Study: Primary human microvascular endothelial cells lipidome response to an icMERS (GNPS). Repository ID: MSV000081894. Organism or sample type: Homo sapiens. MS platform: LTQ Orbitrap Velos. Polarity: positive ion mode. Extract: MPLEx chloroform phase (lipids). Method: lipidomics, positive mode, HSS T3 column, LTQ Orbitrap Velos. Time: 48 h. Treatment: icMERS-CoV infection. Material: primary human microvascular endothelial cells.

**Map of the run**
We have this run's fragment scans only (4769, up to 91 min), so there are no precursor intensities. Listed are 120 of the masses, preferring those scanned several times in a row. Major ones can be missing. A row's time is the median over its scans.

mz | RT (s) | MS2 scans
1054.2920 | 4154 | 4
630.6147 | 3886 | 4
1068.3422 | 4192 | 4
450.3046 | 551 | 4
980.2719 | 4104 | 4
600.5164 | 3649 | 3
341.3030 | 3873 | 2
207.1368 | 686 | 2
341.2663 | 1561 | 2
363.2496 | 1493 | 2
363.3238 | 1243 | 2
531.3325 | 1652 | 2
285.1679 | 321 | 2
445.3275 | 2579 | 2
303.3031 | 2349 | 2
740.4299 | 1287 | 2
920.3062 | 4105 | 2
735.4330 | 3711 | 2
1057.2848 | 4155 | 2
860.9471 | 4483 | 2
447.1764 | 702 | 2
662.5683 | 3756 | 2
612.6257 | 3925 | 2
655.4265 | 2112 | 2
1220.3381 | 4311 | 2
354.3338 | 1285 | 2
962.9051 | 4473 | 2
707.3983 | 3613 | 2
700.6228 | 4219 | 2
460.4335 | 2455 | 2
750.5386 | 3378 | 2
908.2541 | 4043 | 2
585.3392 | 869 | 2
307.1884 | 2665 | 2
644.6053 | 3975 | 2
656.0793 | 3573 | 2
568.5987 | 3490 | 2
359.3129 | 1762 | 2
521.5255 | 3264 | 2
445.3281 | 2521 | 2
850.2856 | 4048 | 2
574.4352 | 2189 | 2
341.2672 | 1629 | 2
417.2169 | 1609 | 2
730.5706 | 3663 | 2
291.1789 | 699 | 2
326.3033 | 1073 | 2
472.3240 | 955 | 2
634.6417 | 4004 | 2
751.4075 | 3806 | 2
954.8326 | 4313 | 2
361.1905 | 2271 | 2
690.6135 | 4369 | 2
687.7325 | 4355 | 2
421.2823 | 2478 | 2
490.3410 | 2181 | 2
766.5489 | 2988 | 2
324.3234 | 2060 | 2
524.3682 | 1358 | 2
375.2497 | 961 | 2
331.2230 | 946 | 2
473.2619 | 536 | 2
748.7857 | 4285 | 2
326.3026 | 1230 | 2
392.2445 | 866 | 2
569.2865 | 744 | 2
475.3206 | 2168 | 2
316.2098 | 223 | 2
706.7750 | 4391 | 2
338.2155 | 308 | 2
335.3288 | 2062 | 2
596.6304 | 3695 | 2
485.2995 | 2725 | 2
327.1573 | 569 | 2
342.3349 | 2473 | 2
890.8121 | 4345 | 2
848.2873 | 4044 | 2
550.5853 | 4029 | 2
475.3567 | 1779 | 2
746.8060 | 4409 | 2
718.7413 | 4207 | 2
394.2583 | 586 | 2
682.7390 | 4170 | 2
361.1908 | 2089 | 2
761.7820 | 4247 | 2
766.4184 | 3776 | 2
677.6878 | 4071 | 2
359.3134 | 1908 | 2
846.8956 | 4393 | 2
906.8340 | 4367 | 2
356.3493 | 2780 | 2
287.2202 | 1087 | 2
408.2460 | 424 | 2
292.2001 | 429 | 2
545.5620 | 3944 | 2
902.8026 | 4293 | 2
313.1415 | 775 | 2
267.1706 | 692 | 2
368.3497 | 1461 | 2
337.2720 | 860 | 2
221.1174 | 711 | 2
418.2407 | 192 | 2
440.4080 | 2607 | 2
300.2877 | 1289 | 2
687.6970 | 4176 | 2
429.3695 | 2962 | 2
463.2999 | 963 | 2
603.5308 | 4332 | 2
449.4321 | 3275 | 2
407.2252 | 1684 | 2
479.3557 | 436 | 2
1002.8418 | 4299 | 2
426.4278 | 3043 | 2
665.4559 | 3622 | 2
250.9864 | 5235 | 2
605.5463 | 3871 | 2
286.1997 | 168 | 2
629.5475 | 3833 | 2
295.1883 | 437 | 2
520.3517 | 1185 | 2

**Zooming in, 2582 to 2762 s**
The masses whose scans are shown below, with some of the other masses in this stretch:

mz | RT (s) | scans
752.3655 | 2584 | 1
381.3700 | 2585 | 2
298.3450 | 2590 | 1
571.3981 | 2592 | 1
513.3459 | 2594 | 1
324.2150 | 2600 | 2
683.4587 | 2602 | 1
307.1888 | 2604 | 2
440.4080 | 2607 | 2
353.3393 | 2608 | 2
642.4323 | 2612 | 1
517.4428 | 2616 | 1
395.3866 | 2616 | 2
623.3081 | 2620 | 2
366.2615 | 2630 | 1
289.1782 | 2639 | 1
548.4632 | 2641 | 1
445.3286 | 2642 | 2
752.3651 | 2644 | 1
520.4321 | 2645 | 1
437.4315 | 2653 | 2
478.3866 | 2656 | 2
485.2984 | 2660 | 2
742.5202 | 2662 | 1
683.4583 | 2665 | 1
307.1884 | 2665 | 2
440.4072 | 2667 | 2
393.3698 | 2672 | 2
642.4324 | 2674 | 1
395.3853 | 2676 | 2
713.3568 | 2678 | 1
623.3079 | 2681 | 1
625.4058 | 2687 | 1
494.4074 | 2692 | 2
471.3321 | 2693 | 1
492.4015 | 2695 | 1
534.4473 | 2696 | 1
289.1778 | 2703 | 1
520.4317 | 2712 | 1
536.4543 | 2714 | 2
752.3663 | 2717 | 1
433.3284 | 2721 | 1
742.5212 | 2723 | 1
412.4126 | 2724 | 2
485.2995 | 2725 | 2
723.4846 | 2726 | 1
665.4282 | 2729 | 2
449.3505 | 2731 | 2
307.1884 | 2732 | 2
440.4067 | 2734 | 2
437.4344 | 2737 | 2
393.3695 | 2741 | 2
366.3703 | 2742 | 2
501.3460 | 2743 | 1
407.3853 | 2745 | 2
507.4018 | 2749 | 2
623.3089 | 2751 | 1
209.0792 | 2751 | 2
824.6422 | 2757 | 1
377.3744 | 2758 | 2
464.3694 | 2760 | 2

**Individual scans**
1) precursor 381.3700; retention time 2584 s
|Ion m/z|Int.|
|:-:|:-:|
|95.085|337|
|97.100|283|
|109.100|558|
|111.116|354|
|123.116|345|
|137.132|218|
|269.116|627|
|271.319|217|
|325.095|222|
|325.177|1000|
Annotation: Fragments with one fitting formula: 137.132 C10H17+, 123.116 C9H15+, 111.116 C8H15+, 109.100 C8H13+, 97.100 C7H13+, 95.085 C7H11+.

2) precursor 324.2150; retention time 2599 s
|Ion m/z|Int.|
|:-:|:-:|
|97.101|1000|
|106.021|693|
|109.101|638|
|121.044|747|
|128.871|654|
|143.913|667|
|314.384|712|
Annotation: Best ion formula, uncertain: C18H30NO4+.

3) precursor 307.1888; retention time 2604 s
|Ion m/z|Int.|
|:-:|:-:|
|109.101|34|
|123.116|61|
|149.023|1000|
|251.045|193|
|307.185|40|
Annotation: Likely formula C18H26O4 ([M+H]+, ion C18H27O4+). Likely class: Benzene and substituted derivatives.
Peak assignments:
  149.023: C8H5O3+
  123.116: C9H15+

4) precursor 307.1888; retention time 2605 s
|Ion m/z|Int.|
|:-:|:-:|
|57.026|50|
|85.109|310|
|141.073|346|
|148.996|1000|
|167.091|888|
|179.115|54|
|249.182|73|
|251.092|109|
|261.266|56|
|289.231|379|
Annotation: Ion formula C18H27O4+; adduct and structure open. A better scan would help confirm this. Some main peaks are unassigned, so the spectrum may be mixed.

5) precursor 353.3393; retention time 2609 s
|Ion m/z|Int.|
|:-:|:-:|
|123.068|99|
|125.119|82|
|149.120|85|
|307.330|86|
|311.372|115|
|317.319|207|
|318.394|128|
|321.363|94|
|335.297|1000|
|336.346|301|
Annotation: Ion formula C23H45O2+; adduct and structure open. A better scan would help confirm this.

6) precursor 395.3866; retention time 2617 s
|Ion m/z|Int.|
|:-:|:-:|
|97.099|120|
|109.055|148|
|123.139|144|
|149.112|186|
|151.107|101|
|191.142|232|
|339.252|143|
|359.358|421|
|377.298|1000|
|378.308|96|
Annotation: Ion formula C26H51O2+; adduct and structure open. A better scan would help confirm this. Some main peaks are unassigned, so the spectrum may be mixed.

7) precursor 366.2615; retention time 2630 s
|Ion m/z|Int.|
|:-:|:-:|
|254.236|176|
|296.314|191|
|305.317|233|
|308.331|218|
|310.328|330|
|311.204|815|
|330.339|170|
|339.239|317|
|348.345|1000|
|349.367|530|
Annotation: Best ion formula, uncertain: C21H36NO4+.

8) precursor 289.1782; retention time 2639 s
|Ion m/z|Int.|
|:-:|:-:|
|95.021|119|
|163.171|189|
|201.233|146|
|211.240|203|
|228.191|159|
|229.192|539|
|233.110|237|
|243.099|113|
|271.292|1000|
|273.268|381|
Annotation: Best ion formula, uncertain: C18H25O3+. A better scan would help confirm this. Some main peaks are unassigned, so the spectrum may be mixed.

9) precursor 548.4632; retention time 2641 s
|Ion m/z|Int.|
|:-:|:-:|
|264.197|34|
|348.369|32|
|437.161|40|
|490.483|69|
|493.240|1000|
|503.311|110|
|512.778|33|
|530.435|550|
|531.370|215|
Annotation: Best ion formula, uncertain: C34H62NO4+. A better scan would help confirm this. Some main peaks are unassigned, so the spectrum may be mixed.

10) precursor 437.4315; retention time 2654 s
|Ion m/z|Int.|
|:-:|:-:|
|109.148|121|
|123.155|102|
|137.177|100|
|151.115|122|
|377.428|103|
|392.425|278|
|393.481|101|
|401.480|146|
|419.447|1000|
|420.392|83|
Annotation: Ion formula C29H57O2+; adduct and structure open. A better scan would help confirm this. Some main peaks are unassigned, so the spectrum may be mixed.

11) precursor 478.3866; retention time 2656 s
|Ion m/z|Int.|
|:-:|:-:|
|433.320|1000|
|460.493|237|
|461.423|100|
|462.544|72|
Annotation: Best ion formula, uncertain: C29H52NO4+. A better scan would help confirm this.

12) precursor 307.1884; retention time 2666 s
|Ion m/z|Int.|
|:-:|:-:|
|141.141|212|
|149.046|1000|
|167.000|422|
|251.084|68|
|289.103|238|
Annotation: Ion formula C18H27O4+; adduct and structure open. A better scan would help confirm this. Some main peaks are unassigned, so the spectrum may be mixed.

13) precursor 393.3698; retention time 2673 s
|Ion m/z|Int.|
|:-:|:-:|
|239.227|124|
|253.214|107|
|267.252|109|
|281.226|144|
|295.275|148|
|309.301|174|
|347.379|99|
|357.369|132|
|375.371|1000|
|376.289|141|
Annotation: Ion formula C26H49O2+; adduct and structure open. A better scan would help confirm this. Some main peaks are unassigned, so the spectrum may be mixed.

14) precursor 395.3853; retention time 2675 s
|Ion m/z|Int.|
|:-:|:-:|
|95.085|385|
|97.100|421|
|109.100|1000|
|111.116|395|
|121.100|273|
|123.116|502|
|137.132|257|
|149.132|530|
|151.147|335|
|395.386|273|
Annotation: Likely formula C26H50O2 ([M+H]+, ion C26H51O2+).
Peak assignments:
  395.386: C26H51O2+ precursor
  151.147: C11H19+
  149.132: C11H17+
  137.132: C10H17+
  123.116: C9H15+
  121.100: C9H13+
  111.116: C8H15+
  109.100: C8H13+
  97.100: C7H13+
  95.085: C7H11+

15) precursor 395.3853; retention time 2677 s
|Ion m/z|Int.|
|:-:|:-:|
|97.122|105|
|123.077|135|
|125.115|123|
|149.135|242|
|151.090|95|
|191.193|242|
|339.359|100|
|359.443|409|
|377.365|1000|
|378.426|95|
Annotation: Ion formula C26H51O2+; adduct and structure open. A better scan would help confirm this. Some main peaks are unassigned, so the spectrum may be mixed.

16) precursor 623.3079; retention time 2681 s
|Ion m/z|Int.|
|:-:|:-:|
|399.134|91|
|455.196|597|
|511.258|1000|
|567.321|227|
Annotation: Candidate ion formulas, none certain: C38H43N2O6+ 0.18.

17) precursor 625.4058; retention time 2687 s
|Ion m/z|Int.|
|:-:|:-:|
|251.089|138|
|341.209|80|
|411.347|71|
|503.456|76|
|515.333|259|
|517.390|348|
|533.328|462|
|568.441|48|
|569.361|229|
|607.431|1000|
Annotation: Best ion formula, uncertain: C38H57O7+. Another ion of the same compound would help confirm this. Some main peaks are unassigned, so the spectrum may be mixed.

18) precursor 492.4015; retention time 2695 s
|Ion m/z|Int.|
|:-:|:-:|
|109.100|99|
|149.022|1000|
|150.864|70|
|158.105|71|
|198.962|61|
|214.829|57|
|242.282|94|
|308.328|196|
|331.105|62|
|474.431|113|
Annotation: Best ion formula, uncertain: C30H54NO4+.
Peak assignments:
  242.282: C16H36N+
  149.022: C8H5O3+
  109.100: C8H13+

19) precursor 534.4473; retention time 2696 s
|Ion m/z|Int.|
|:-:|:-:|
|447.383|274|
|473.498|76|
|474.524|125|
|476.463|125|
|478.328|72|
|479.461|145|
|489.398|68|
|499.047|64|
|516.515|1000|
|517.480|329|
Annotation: Best ion formula, uncertain: C33H60NO4+. A better scan would help confirm this. Some main peaks are unassigned, so the spectrum may be mixed.

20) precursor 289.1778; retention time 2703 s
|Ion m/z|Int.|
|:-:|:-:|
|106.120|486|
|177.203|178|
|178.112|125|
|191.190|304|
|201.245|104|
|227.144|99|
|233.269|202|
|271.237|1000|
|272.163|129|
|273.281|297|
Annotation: Best ion formula, uncertain: C18H25O3+. A better scan would help confirm this. Some main peaks are unassigned, so the spectrum may be mixed.

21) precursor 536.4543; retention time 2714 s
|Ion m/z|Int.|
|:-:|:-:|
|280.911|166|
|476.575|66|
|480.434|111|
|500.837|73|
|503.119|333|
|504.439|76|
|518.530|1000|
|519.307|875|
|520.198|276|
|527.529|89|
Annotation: Likely siloxane background ion. A better scan would help confirm this.

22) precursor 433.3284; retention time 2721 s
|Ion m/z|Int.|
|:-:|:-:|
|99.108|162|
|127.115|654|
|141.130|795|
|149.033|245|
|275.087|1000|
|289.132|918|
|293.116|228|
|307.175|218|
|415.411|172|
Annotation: Ion formula C27H45O4+; adduct and structure open. A better scan would help confirm this. Some main peaks are unassigned, so the spectrum may be mixed.

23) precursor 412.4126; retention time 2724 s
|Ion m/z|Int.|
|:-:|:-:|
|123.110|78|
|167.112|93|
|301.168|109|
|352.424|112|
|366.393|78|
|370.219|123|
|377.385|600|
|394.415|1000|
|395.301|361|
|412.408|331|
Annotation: Best ion formula, uncertain: C26H54NO2+. A better scan would help confirm this. Some main peaks are unassigned, so the spectrum may be mixed.

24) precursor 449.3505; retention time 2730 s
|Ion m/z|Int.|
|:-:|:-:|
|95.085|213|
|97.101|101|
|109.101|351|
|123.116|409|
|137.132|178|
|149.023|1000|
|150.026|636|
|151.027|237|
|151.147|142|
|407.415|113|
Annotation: Fragments with one fitting formula: 151.147 C11H19+, 137.132 C10H17+, 123.116 C9H15+, 109.101 C8H13+, 97.101 C7H13+, 95.085 C7H11+.

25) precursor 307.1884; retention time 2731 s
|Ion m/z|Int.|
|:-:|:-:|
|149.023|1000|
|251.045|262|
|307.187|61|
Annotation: Likely formula C18H26O4 ([M+H]+, ion C18H27O4+).
Peak assignments:
  307.187: C18H27O4+ precursor
  149.023: C8H5O3+

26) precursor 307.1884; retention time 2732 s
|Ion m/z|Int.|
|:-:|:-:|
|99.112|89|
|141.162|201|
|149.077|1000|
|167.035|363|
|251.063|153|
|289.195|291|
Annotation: Ion formula C18H27O4+; adduct and structure open. A better scan would help confirm this. Some main peaks are unassigned, so the spectrum may be mixed.

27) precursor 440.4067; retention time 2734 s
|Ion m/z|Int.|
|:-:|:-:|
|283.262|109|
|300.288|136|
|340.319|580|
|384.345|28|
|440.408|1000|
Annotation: Likely formula C27H53NO3 ([M+H]+, ion C27H54NO3+).
Candidates for C27H53NO3 [M+H]+, with the chance of each:
  CCCCCCCCCCCCCCCC(=O)OCCN1C(C)(C)CC(O)CC1(C)C (in silico): 20%
  not listed: 80%
Peak assignments:
  440.408: C27H54NO3+ precursor
  384.345: C23H46NO3+
  340.319: C21H42NO2+
  300.288: C18H38NO2+
  283.262: C18H35O2+

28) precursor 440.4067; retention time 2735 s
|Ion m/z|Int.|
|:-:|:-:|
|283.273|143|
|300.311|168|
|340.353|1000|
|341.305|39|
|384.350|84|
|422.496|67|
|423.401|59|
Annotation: Ion formula C27H54NO3+; adduct and structure open. A better scan would help confirm this. Some main peaks are unassigned, so the spectrum may be mixed.

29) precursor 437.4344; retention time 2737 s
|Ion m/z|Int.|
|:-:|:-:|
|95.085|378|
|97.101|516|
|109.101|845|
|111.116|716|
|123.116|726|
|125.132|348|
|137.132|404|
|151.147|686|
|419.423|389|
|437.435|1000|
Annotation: Likely formula C29H56O2 ([M+H]+, ion C29H57O2+).
Peak assignments:
  437.435: C29H57O2+ precursor
  419.423: C29H55O+
  151.147: C11H19+
  137.132: C10H17+
  125.132: C9H17+
  123.116: C9H15+
  111.116: C8H15+
  109.101: C8H13+
  97.101: C7H13+
  95.085: C7H11+

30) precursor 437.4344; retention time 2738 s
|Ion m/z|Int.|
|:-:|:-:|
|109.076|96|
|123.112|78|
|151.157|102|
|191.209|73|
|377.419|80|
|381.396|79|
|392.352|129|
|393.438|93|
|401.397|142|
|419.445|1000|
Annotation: Ion formula C29H57O2+; adduct and structure open. A better scan would help confirm this. Some main peaks are unassigned, so the spectrum may be mixed.

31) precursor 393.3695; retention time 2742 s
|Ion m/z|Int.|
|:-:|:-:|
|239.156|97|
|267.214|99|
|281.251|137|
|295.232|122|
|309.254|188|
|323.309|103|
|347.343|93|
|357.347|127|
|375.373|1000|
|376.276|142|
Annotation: Best ion formula, uncertain: C26H49O2+. A better scan would help confirm this. Some main peaks are unassigned, so the spectrum may be mixed.

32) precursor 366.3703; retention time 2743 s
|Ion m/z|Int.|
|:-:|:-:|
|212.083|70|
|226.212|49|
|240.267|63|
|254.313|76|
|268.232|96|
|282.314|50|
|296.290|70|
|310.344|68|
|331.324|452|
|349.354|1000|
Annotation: Ion formula C24H48NO+; adduct and structure open. A better scan would help confirm this. Some main peaks are unassigned, so the spectrum may be mixed.

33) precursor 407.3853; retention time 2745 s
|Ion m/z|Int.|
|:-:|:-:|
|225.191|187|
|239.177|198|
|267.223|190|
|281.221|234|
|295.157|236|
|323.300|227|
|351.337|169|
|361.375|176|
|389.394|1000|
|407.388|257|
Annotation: Ion formula C27H51O2+; adduct and structure open. A better scan would help confirm this. Some main peaks are unassigned, so the spectrum may be mixed.

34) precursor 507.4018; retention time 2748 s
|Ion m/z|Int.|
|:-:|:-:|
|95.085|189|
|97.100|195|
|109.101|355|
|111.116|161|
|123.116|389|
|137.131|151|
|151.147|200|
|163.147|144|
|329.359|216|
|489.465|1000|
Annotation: Fragments with one fitting formula: 163.147 C12H19+, 151.147 C11H19+, 137.131 C10H17+, 123.116 C9H15+, 111.116 C8H15+, 109.101 C8H13+, 97.100 C7H13+, 95.085 C7H11+.

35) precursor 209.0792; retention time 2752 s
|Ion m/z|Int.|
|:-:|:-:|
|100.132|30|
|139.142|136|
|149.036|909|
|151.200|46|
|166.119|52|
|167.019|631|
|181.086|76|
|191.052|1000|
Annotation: Best ion formula, uncertain: C11H13O4+. A better scan would help confirm this. Some main peaks are unassigned, so the spectrum may be mixed.

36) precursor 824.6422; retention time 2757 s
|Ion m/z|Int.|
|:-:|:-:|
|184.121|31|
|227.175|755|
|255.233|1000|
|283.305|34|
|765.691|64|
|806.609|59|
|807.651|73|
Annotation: Ion formula C44H90NO12+; adduct and structure open. A better scan would help confirm this.

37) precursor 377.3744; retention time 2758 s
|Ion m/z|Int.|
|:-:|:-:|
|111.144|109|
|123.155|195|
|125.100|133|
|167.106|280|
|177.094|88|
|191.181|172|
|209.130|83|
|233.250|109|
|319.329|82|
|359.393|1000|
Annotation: Best ion formula, uncertain: C26H49O+. A better scan would help confirm this.

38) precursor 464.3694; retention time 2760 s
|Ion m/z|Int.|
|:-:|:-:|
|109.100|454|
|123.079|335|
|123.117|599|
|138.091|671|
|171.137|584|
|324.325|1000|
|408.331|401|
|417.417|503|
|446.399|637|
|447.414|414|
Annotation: Fragments with one fitting formula: 138.091 C8H12NO+, 123.117 C9H15+, 109.100 C8H13+.

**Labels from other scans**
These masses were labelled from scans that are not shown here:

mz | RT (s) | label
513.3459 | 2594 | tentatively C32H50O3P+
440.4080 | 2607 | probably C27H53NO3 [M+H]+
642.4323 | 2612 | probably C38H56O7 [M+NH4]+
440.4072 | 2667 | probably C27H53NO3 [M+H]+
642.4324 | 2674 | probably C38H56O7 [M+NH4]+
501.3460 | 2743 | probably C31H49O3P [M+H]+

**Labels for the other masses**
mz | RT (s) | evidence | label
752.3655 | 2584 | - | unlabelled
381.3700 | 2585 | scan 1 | unlabelled
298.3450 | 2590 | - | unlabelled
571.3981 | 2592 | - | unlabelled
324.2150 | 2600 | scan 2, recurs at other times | tentatively C18H30NO4+ (perhaps background, or a peak's tail)
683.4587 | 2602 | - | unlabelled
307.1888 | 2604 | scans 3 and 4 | probably C18H26O4 [M+H]+
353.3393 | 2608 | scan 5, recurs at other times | probably C23H45O2+ (perhaps background, or a peak's tail)
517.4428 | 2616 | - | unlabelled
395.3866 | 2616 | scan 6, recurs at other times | probably C26H51O2+ (the spectrum may be mixed) (perhaps background, or a peak's tail)
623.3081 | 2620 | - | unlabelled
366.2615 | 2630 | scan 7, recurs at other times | tentatively C21H36NO4+ (perhaps background, or a peak's tail)
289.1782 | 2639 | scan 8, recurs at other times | tentatively C18H25O3+ (the spectrum may be mixed) (perhaps background, or a peak's tail)
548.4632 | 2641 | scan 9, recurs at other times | tentatively C34H62NO4+ (the spectrum may be mixed) (perhaps background, or a peak's tail)
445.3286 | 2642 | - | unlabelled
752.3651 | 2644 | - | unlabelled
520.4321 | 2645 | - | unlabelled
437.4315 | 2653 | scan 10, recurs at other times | probably C29H57O2+ (the spectrum may be mixed) (perhaps background, or a peak's tail)
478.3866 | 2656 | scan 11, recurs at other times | tentatively C29H52NO4+ (perhaps background, or a peak's tail)
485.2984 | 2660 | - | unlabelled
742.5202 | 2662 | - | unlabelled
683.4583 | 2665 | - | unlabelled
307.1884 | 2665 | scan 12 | probably C18H27O4+ (the spectrum may be mixed)
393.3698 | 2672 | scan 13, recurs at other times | probably C26H49O2+ (the spectrum may be mixed) (perhaps background, or a peak's tail)
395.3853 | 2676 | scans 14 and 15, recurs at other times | probably C26H50O2 [M+H]+ (perhaps background, or a peak's tail)
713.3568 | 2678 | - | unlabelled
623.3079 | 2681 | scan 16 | unlabelled
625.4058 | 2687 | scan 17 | tentatively C38H57O7+ (the spectrum may be mixed)
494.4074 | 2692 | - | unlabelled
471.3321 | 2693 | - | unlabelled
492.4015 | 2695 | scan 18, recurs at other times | tentatively C30H54NO4+ (perhaps background, or a peak's tail)
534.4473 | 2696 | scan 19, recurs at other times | tentatively C33H60NO4+ (the spectrum may be mixed) (perhaps background, or a peak's tail)
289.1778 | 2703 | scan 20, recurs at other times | tentatively C18H25O3+ (the spectrum may be mixed) (perhaps background, or a peak's tail)
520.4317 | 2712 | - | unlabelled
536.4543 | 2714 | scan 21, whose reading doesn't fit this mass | unlabelled
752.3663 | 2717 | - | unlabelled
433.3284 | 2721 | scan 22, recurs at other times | probably C27H45O4+ (the spectrum may be mixed) (perhaps background, or a peak's tail)
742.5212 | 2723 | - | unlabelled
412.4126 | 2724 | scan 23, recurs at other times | tentatively C26H54NO2+ (the spectrum may be mixed) (perhaps background, or a peak's tail)
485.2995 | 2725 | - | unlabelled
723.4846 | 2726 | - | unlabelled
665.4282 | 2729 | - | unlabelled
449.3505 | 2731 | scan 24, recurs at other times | unlabelled (perhaps background, or a peak's tail)
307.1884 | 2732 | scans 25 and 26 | probably C18H26O4 [M+H]+
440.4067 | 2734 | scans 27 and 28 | probably C27H53NO3 [M+H]+
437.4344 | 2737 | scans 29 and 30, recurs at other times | probably C29H56O2 [M+H]+ (perhaps background, or a peak's tail)
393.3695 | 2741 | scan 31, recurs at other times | tentatively C26H49O2+ (the spectrum may be mixed) (perhaps background, or a peak's tail)
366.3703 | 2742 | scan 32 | probably C24H48NO+ (the spectrum may be mixed)
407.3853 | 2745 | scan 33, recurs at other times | probably C27H51O2+ (the spectrum may be mixed) (perhaps background, or a peak's tail)
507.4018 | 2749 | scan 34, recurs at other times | unlabelled (perhaps background, or a peak's tail)
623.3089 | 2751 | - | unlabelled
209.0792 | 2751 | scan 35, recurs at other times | tentatively C11H13O4+ (the spectrum may be mixed) (perhaps background, or a peak's tail)
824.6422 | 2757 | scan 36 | probably C44H90NO12+
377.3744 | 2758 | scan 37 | tentatively C26H49O+
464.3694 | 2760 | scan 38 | unlabelled